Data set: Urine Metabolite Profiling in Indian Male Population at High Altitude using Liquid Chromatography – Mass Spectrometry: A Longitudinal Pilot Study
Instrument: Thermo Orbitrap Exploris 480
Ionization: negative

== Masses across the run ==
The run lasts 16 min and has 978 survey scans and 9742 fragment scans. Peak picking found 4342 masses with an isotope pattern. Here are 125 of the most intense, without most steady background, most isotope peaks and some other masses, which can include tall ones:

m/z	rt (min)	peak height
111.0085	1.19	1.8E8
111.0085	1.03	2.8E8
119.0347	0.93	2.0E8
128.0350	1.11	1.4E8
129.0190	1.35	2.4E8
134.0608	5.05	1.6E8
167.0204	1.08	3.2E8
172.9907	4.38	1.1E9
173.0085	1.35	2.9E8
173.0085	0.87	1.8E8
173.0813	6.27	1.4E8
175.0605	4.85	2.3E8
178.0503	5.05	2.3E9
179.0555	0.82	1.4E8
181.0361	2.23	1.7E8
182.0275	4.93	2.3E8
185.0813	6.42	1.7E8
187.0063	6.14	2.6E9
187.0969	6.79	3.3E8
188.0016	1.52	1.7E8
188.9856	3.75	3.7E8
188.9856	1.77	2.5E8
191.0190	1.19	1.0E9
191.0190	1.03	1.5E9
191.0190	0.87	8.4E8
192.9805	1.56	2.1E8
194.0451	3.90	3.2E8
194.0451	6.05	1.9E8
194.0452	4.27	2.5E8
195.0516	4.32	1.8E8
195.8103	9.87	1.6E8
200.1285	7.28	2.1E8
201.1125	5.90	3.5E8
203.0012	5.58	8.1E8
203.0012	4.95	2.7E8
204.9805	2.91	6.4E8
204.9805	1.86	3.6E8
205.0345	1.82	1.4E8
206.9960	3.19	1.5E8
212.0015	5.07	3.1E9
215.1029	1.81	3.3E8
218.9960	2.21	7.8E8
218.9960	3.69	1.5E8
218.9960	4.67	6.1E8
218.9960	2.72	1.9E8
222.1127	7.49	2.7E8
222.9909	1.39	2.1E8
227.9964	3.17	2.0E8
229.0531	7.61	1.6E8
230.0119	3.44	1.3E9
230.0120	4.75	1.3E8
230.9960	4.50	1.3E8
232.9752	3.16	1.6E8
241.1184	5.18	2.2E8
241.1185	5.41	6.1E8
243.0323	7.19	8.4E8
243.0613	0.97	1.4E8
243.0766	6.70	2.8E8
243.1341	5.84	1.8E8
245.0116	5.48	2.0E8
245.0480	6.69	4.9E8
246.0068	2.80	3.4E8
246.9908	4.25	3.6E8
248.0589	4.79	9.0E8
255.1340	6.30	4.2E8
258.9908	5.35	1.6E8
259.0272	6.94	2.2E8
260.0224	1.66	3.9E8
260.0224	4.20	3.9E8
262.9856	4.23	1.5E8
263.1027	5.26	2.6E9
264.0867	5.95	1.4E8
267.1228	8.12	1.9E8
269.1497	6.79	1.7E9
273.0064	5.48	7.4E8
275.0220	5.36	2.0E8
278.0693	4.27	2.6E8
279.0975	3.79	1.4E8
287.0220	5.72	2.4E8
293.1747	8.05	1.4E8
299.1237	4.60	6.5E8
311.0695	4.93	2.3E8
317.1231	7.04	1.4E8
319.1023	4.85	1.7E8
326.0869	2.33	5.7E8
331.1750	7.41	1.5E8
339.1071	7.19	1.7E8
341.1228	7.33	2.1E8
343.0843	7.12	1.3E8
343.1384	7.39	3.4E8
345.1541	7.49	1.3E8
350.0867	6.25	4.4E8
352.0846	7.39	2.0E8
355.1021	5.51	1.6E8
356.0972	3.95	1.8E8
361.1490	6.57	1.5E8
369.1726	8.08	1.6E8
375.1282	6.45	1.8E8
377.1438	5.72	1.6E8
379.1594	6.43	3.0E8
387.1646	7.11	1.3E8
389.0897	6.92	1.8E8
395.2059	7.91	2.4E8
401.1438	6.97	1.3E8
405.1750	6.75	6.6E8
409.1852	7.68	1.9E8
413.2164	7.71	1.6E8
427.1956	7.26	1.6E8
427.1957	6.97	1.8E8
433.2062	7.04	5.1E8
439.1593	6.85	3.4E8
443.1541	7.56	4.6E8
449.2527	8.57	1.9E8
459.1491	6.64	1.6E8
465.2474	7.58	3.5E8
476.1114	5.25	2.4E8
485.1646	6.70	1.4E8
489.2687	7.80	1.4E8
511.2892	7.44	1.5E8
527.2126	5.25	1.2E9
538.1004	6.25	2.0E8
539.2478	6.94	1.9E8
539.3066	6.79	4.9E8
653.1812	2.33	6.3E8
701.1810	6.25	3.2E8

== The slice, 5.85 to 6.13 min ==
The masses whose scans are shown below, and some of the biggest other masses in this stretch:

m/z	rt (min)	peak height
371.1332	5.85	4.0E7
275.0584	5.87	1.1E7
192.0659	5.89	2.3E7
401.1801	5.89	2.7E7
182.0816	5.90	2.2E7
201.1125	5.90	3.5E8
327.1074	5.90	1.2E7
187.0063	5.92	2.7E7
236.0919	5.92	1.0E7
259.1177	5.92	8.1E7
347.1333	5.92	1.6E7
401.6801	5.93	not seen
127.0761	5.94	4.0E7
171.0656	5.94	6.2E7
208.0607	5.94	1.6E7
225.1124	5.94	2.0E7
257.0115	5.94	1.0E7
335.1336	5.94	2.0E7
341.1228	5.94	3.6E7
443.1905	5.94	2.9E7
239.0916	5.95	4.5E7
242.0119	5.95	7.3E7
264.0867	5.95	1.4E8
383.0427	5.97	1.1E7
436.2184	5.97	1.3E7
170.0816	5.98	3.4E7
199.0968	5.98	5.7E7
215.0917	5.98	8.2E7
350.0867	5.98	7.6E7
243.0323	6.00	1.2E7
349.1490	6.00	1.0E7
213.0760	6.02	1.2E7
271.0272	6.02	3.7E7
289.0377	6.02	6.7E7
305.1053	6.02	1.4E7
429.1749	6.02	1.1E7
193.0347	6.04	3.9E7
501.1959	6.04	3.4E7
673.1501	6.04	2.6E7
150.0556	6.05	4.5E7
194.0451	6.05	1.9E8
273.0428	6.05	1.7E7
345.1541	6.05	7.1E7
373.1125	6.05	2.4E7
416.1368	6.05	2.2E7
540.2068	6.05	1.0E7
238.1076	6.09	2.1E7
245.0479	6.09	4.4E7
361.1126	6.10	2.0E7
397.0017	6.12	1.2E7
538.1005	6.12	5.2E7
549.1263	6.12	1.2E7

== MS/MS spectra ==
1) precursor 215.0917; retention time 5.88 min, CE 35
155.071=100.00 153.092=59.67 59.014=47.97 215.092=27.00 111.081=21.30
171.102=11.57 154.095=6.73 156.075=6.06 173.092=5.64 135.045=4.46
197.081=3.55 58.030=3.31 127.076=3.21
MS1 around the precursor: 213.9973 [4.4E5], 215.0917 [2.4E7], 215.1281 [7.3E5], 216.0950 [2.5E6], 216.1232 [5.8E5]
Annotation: Composition C10H15O5-; not identified further.
Annotated peaks: m/z 59.014 C2H3O2-; m/z 111.081 C7H11O-; m/z 135.045 C8H7O2-; m/z 153.092 C9H13O2- loss of CH2O3; m/z 155.071 C8H11O3- loss of C2H4O2; m/z 171.102 C9H15O3- loss of CO2; m/z 215.092 C10H15O5- (precursor)

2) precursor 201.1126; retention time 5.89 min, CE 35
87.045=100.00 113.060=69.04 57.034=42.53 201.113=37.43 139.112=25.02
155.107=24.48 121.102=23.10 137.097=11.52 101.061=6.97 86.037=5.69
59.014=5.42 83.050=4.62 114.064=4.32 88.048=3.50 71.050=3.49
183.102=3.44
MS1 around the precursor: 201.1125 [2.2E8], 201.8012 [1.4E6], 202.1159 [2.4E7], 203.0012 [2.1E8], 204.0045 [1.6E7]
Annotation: Composition C10H17O4-; not identified further. Class: Fatty Acyls.
Annotated peaks: m/z 57.034 C3H5O-; m/z 59.014 C2H3O2-; m/z 83.050 C5H7O-; m/z 87.045 C4H7O2-; m/z 101.061 C5H9O2-; m/z 113.060 C6H9O2- loss of C4H8O2; m/z 121.102 C9H13- loss of CH4O4; m/z 137.097 C9H13O- loss of CH2O2 + H2O; m/z 139.112 C9H15O- loss of CH2O3; m/z 155.107 C9H15O2- loss of CH2O2; m/z 201.113 C10H17O4- (precursor)

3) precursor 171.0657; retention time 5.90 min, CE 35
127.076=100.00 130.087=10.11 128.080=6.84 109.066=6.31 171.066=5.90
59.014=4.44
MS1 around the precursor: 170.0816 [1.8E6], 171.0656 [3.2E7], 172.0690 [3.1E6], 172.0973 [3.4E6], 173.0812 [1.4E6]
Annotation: Ion C8H11O4-, likely [M-H]- of C8H12O4; structure open. A better scan would help confirm this.
Annotated peaks: m/z 59.014 C2H3O2-; m/z 109.066 C7H9O- loss of CH2O3; m/z 127.076 C7H11O2- loss of CO2; m/z 171.066 C8H11O4- (precursor)

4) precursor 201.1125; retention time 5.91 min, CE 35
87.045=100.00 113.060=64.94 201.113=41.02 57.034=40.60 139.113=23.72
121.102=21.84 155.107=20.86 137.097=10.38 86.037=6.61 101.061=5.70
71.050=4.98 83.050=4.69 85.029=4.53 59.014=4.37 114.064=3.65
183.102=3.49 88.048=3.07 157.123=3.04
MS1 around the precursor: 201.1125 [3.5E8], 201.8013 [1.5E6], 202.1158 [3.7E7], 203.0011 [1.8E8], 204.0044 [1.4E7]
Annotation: Composition C10H17O4-; not identified further. Class: Fatty Acyls.
Annotated peaks: m/z 57.034 C3H5O-; m/z 59.014 C2H3O2-; m/z 71.050 C4H7O-; m/z 83.050 C5H7O-; m/z 85.029 C4H5O2-; m/z 87.045 C4H7O2-; m/z 101.061 C5H9O2-; m/z 113.060 C6H9O2- loss of C4H8O2; m/z 121.102 C9H13- loss of CH4O4; m/z 137.097 C9H13O- loss of CH2O2 + H2O; m/z 139.113 C9H15O- loss of CH2O3; m/z 155.107 C9H15O2- loss of CH2O2; m/z 201.113 C10H17O4- (precursor)

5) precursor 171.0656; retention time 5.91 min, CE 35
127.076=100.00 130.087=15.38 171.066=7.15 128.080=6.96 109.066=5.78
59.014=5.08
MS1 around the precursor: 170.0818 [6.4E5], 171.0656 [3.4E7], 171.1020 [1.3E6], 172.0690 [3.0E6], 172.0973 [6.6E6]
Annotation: Ion C8H11O4-, likely [M-H]- of C8H12O4; structure open. A better scan would help confirm this.
Annotated peaks: m/z 59.014 C2H3O2-; m/z 109.066 C7H9O- loss of CH2O3; m/z 127.076 C7H11O2- loss of CO2; m/z 171.066 C8H11O4- (precursor)

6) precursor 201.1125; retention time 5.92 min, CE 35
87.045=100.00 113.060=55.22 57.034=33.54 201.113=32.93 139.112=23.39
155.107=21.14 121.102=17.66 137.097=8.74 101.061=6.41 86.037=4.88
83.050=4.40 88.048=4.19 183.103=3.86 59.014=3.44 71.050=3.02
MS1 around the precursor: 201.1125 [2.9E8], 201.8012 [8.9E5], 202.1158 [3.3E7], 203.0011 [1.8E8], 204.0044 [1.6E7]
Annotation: Composition C10H17O4-; not identified further. Class: Fatty Acyls.
Annotated peaks: m/z 57.034 C3H5O-; m/z 83.050 C5H7O-; m/z 87.045 C4H7O2-; m/z 101.061 C5H9O2-; m/z 113.060 C6H9O2- loss of C4H8O2; m/z 121.102 C9H13- loss of CH4O4; m/z 137.097 C9H13O- loss of CH2O2 + H2O; m/z 139.112 C9H15O- loss of CH2O3; m/z 155.107 C9H15O2- loss of CH2O2; m/z 201.113 C10H17O4- (precursor)

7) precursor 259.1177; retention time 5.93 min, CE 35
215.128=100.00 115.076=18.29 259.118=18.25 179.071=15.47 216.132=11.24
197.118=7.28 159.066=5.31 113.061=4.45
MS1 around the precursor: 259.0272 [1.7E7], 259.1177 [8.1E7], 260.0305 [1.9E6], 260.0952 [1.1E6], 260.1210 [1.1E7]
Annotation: Ion C12H19O6-, likely [M-H]- of C12H20O6; structure open.
Annotated peaks: m/z 113.061 C6H9O2-; m/z 115.076 C6H11O2-; m/z 159.066 C7H11O4-; m/z 179.071 C10H11O3-; m/z 197.118 C11H17O3- loss of CH2O3; m/z 215.128 C11H19O4- loss of CO2; m/z 259.118 C12H19O6- (precursor)

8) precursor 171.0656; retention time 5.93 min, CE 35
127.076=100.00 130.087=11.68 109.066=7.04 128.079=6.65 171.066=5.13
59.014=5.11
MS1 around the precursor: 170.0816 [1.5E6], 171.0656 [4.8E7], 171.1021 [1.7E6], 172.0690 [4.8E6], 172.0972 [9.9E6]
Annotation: Ion formula probably C8H11O4-. This spectrum alone may not be enough to confirm it.
Annotated peaks: m/z 59.014 C2H3O2-; m/z 109.066 C7H9O- loss of CH2O3; m/z 127.076 C7H11O2- loss of CO2; m/z 171.066 C8H11O4- (precursor)
Candidates for C8H12O4 [M-H]-, with the chance of each: 0.08 1,2-Cyclohexanedicarboxylic acid, O=C(O)C1CCCCC1C(=O)O; 0.92 none of these

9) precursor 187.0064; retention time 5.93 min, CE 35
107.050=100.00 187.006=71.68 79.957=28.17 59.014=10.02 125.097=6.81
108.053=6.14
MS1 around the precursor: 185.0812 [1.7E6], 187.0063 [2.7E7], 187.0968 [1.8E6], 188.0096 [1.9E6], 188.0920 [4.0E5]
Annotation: [M-H]- of C7H8O4S, probably p-Cresol sulfate, Cc1ccc(OS(=O)(=O)O)cc1. Class: Organic sulfuric acids and derivatives.
Annotated peaks: m/z 59.014 C2H3O2-; m/z 107.050 C7H7O- from *Oc1ccc(C)cc1; m/z 187.006 C7H7O4S- (precursor)
Candidates for C7H8O4S [M-H]-, with the chance of each: 0.73 p-Cresol sulfate, Cc1ccc(OS(=O)(=O)O)cc1; 0.05 o-cresol sulfate, Cc1ccccc1OS(=O)(=O)O; 0.22 none of these

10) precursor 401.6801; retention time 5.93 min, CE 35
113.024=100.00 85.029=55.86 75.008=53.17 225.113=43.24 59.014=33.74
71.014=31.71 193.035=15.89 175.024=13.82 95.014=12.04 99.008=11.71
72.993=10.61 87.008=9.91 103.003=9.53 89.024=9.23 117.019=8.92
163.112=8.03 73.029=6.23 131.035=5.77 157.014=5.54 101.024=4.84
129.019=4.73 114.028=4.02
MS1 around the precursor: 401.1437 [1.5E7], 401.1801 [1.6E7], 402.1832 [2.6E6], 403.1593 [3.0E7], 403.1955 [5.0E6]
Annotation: Low-mass fragments fit 163.112 C11H15O-, 157.014 C6H5O5-, 131.035 C5H7O4-, 117.019 C4H5O4-, 113.024 C5H5O3-, 103.003 C3H3O4-, 99.008 C4H3O3-, 95.014 C5H3O2-, 89.024 C3H5O3-, 87.008 C3H3O3-, 85.029 C4H5O2-, 75.008 C2H3O3-, 73.029 C3H5O2-, 72.993 C2HO3-, 71.014 C3H3O2-, 59.014 C2H3O2-.

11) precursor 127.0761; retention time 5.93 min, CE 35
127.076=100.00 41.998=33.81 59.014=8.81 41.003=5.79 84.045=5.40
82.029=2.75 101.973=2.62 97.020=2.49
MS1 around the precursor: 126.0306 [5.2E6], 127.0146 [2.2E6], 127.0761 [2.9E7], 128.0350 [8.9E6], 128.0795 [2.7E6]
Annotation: Appears at about the same time as scan 3, which has this ion among its fragments, so it may be a piece formed before the scan. Without that clue: Composition C7H11O2-; not identified further.

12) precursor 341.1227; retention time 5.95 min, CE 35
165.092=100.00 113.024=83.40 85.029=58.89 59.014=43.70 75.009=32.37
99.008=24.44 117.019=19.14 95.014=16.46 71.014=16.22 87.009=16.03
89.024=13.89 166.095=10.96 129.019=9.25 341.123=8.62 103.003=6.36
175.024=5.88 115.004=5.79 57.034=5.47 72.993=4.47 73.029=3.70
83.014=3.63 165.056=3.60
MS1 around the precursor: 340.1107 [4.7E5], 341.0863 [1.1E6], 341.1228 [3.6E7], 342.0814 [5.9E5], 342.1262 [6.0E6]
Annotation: Ion C16H21O8-, likely [M-H]- of C16H22O8; structure open.
Annotated peaks: m/z 57.034 C3H5O-; m/z 59.014 C2H3O2-; m/z 71.014 C3H3O2-; m/z 72.993 C2HO3-; m/z 75.009 C2H3O3-; m/z 85.029 C4H5O2-; m/z 87.009 C3H3O3-; m/z 89.024 C3H5O3-; m/z 95.014 C5H3O2-; m/z 99.008 C4H3O3-; m/z 103.003 C3H3O4-; m/z 113.024 C5H5O3-; m/z 115.004 C4H3O4-; m/z 117.019 C4H5O4-; m/z 129.019 C5H5O4-; m/z 165.092 C10H13O2-; m/z 175.024 C6H7O6-; m/z 341.123 C16H21O8- (precursor)

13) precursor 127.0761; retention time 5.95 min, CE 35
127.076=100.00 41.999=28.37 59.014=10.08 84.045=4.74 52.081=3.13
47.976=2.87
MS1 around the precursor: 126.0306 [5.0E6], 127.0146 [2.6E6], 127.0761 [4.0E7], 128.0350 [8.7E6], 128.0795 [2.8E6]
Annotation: Elutes with scan 3, whose fragments include this mass, so it may be a piece broken off in the ion source. Going by this scan only: Composition C7H11O2-; not identified further.

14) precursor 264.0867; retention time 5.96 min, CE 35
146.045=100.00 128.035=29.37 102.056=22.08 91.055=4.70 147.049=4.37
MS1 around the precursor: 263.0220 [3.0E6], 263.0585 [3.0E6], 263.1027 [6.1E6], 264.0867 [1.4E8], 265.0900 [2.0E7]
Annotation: C13H15NO5, seen as [M-H]-; assigned to N-Phenylacetylglutamic acid, O=C(O)CCC(NC(=O)Cc1ccccc1)C(=O)O. Class: Carboxylic acids and derivatives.
Annotated peaks: m/z 91.055 C7H7- from *Cc1ccccc1; m/z 102.056 C4H8NO2-; m/z 128.035 C5H6NO3-; m/z 146.045 C5H8NO4- from *NC(CCC(=O)O)C(=O)O
Candidates for C13H15NO5 [M-H]-, with the chance of each: 0.93 N-Phenylacetylglutamic acid, O=C(O)CCC(NC(=O)Cc1ccccc1)C(=O)O; 0.07 none of these

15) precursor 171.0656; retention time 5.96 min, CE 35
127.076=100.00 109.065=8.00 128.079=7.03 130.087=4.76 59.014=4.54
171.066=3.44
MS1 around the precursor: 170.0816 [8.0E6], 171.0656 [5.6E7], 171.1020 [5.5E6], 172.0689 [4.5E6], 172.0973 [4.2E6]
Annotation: Ion formula probably C8H11O4-. This spectrum alone may not be enough to confirm it.
Annotated peaks: m/z 59.014 C2H3O2-; m/z 109.065 C7H9O- loss of CH2O3; m/z 127.076 C7H11O2- loss of CO2; m/z 171.066 C8H11O4- (precursor)
Candidates for C8H12O4 [M-H]-, with the chance of each: 0.08 1,2-Cyclohexanedicarboxylic acid, O=C(O)C1CCCCC1C(=O)O; 0.92 none of these

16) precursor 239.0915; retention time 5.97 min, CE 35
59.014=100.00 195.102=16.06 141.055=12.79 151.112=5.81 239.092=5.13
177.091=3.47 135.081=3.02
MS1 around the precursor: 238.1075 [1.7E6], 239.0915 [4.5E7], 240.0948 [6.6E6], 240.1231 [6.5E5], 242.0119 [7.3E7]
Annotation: Ion C12H15O5-, likely [M-H]- of C12H16O5; structure open.
Annotated peaks: m/z 59.014 C2H3O2-; m/z 141.055 C7H9O3- loss of C5H6O2; m/z 151.112 C10H15O- loss of C2O4; m/z 195.102 C11H15O3- loss of CO2; m/z 239.092 C12H15O5- (precursor)
Candidates for C12H16O5 [M-H]-, with the chance of each: 0.12 O=C(O)CC=CCC1C(=O)CCC1CC(=O)O (in silico); 0.07 2-carboxyethyl-5-furanpentanoic acid, O=C(O)CCCCc1ccc(CCC(=O)O)o1; 0.07 O=C(O)CC1CCC2OC3CC2(CCC3=O)O1; 0.05 O=C(O)CC1CCC2OC3CC2(CC2OC23)O1; 0.03 3-methyl-5-carboxypropyl-2-furanpropanoic acid, Cc1cc(CCCC(=O)O)oc1CCC(=O)O; 0.66 none of these

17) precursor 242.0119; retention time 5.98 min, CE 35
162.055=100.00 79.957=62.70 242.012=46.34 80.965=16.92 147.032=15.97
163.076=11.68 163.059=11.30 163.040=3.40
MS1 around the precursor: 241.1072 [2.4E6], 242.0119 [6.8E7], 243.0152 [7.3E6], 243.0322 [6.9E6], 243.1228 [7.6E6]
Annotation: Ion C9H8NO5S-, likely [M-H]- of C9H9NO5S; structure open. Class: Organic sulfuric acids and derivatives.
Annotated peaks: m/z 80.965 HO3S-; m/z 147.032 C8H5NO2-•; m/z 162.055 C9H8NO2- loss of SO3; m/z 242.012 C9H8NO5S- (precursor)
Candidates for C9H9NO5S [M-H]-, with the chance of each: 0.19 (6-methoxy-1H-indol-5-yl) hydrogen sulfate, COc1cc2[nH]ccc2cc1OS(=O)(=O)O; 0.07 Cn1ccc2cc(OS(=O)(=O)O)c(O)cc21 (in silico); 0.74 none of these

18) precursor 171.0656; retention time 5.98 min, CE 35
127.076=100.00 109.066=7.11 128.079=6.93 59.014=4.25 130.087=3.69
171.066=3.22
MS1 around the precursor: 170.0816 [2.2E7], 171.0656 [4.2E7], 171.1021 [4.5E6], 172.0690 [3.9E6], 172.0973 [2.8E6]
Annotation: Ion formula probably C8H11O4-. This spectrum alone may not be enough to confirm it.
Annotated peaks: m/z 59.014 C2H3O2-; m/z 109.066 C7H9O- loss of CH2O3; m/z 127.076 C7H11O2- loss of CO2; m/z 171.066 C8H11O4- (precursor)
Candidates for C8H12O4 [M-H]-, with the chance of each: 0.08 1,2-Cyclohexanedicarboxylic acid, O=C(O)C1CCCCC1C(=O)O; 0.92 none of these

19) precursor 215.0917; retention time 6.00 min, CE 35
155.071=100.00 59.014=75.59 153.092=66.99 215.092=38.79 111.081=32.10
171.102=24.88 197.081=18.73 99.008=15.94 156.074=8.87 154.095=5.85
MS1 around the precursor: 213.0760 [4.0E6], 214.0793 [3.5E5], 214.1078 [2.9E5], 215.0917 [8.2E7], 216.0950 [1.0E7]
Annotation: Composition C10H15O5-; not identified further.
Annotated peaks: m/z 59.014 C2H3O2-; m/z 99.008 C4H3O3-; m/z 111.081 C7H11O-; m/z 153.092 C9H13O2- loss of CH2O3; m/z 155.071 C8H11O3- loss of C2H4O2; m/z 171.102 C9H15O3- loss of CO2; m/z 197.081 C10H13O4- loss of H2O; m/z 215.092 C10H15O5- (precursor)

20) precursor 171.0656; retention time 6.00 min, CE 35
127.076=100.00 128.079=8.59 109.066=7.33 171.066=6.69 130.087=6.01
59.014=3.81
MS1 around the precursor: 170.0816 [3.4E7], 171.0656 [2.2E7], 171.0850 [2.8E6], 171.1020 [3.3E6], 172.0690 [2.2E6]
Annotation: Ion formula probably C8H11O4-. This spectrum alone may not be enough to confirm it.
Annotated peaks: m/z 109.066 C7H9O- loss of CH2O3; m/z 127.076 C7H11O2- loss of CO2; m/z 171.066 C8H11O4- (precursor)
Candidates for C8H12O4 [M-H]-, with the chance of each: 0.08 1,2-Cyclohexanedicarboxylic acid, O=C(O)C1CCCCC1C(=O)O; 0.92 none of these

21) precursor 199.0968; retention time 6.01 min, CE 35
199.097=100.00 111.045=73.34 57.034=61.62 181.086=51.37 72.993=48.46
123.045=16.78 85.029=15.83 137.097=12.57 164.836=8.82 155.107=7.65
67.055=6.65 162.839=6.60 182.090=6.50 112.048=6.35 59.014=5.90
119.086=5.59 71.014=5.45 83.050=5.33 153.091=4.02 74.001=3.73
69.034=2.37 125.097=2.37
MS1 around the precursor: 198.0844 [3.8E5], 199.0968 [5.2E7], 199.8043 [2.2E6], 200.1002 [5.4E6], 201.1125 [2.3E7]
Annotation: Composition C10H15O4-; not identified further.
Annotated peaks: m/z 57.034 C3H5O-; m/z 59.014 C2H3O2-; m/z 67.055 C5H7-; m/z 71.014 C3H3O2-; m/z 72.993 C2HO3-; m/z 83.050 C5H7O-; m/z 85.029 C4H5O2-; m/z 111.045 C6H7O2- loss of C4H8O2; m/z 119.086 C9H11- loss of CH4O4; m/z 123.045 C7H7O2- loss of C3H8O2; m/z 137.097 C9H13O- loss of CH2O3; m/z 153.091 C9H13O2- loss of CH2O2; m/z 155.107 C9H15O2- loss of CO2; m/z 181.086 C10H13O3- loss of H2O; m/z 199.097 C10H15O4- (precursor)

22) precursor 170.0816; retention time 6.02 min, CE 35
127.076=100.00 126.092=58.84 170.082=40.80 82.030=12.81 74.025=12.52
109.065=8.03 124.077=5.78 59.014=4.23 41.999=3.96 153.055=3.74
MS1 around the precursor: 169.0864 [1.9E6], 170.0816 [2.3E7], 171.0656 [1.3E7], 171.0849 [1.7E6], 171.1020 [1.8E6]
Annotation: Composition C8H12NO3-; not identified further.
Annotated peaks: m/z 59.014 C2H3O2-; m/z 74.025 C2H4NO2- loss of C6H8O; m/z 82.030 C4H4NO- loss of C4H8O2; m/z 109.065 C7H9O- loss of CH3NO2; m/z 124.077 C7H10NO- loss of CH2O2; m/z 126.092 C7H12NO- loss of CO2; m/z 127.076 C7H11O2- loss of HNCO; m/z 170.082 C8H12NO3- (precursor)

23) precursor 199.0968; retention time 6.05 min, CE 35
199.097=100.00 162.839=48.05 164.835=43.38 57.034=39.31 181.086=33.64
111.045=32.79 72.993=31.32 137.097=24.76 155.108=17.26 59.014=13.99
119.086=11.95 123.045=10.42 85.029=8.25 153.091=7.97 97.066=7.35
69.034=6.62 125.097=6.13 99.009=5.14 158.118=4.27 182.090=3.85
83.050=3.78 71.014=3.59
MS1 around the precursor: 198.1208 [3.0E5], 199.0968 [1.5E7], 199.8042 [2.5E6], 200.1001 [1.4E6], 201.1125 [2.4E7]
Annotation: Composition C10H15O4-; not identified further.
Annotated peaks: m/z 57.034 C3H5O-; m/z 59.014 C2H3O2-; m/z 69.034 C4H5O-; m/z 71.014 C3H3O2-; m/z 72.993 C2HO3-; m/z 83.050 C5H7O-; m/z 85.029 C4H5O2-; m/z 97.066 C6H9O-; m/z 99.009 C4H3O3-; m/z 111.045 C6H7O2- loss of C4H8O2; m/z 119.086 C9H11- loss of CH4O4; m/z 123.045 C7H7O2- loss of C3H8O2; m/z 125.097 C8H13O- loss of C2H2O3; m/z 137.097 C9H13O- loss of CH2O3; m/z 153.091 C9H13O2- loss of CH2O2; m/z 155.108 C9H15O2- loss of CO2; m/z 181.086 C10H13O3- loss of H2O; m/z 199.097 C10H15O4- (precursor)

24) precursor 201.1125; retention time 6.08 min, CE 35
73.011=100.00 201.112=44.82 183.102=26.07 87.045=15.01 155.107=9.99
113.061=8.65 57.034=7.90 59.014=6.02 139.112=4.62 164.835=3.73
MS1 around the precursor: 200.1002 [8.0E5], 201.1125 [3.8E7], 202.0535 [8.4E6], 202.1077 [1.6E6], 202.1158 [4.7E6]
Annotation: Composition C10H17O4-; not identified further. Much of the strong signal is not assigned to this ion.

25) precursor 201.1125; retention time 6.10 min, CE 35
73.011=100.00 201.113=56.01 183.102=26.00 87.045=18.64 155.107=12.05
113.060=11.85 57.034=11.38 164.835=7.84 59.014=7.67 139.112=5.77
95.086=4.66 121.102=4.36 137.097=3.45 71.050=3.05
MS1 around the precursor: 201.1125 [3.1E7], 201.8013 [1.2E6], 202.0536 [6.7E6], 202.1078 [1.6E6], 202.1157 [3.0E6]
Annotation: Composition C10H17O4-; not identified further.

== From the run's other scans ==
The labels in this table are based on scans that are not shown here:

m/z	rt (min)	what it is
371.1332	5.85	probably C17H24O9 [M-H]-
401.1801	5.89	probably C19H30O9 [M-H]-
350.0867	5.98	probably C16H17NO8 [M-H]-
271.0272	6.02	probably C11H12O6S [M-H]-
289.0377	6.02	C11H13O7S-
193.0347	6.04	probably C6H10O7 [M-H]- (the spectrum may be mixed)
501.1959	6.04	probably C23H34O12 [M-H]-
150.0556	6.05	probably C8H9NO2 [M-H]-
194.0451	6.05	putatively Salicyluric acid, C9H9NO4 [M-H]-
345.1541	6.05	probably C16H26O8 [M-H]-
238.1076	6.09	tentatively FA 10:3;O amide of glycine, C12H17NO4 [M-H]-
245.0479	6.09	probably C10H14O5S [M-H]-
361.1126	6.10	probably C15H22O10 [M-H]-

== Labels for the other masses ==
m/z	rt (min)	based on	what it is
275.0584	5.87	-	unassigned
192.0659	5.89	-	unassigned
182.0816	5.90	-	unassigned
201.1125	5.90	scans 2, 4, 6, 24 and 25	C10H17O4-
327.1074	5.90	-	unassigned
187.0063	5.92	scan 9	likely p-Cresol sulfate, C7H8O4S [M-H]-
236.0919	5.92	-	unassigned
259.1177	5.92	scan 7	probably C12H20O6 [M-H]-
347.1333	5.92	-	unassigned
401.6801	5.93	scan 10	unassigned
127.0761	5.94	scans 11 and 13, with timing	C7H11O2-, probably an in-source fragment of the molecule that gives 171.0656 (C8H12O4)
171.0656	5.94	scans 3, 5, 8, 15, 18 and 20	probably C8H12O4 [M-H]-
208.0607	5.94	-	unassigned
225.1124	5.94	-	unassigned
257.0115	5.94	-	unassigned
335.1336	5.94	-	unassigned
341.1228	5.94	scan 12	probably C16H22O8 [M-H]-
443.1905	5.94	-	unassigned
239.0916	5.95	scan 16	probably C12H16O5 [M-H]-
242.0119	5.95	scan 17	probably C9H9NO5S [M-H]-
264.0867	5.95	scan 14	N-Phenylacetylglutamic acid, C13H15NO5 [M-H]-
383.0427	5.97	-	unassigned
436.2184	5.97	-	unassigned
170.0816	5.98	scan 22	C8H12NO3-
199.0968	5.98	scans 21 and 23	C10H15O4-
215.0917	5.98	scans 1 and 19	C10H15O5-
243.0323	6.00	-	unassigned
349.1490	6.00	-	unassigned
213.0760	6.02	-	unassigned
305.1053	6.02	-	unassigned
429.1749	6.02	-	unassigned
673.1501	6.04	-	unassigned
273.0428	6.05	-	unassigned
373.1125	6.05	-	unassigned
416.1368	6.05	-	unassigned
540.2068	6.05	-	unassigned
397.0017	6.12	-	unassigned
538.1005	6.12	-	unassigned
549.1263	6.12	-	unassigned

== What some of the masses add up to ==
- At 5.94 min, 2 masses probably come from one molecule, C8H12O4: 171.0656 [M-H]- and 127.0761 fragment.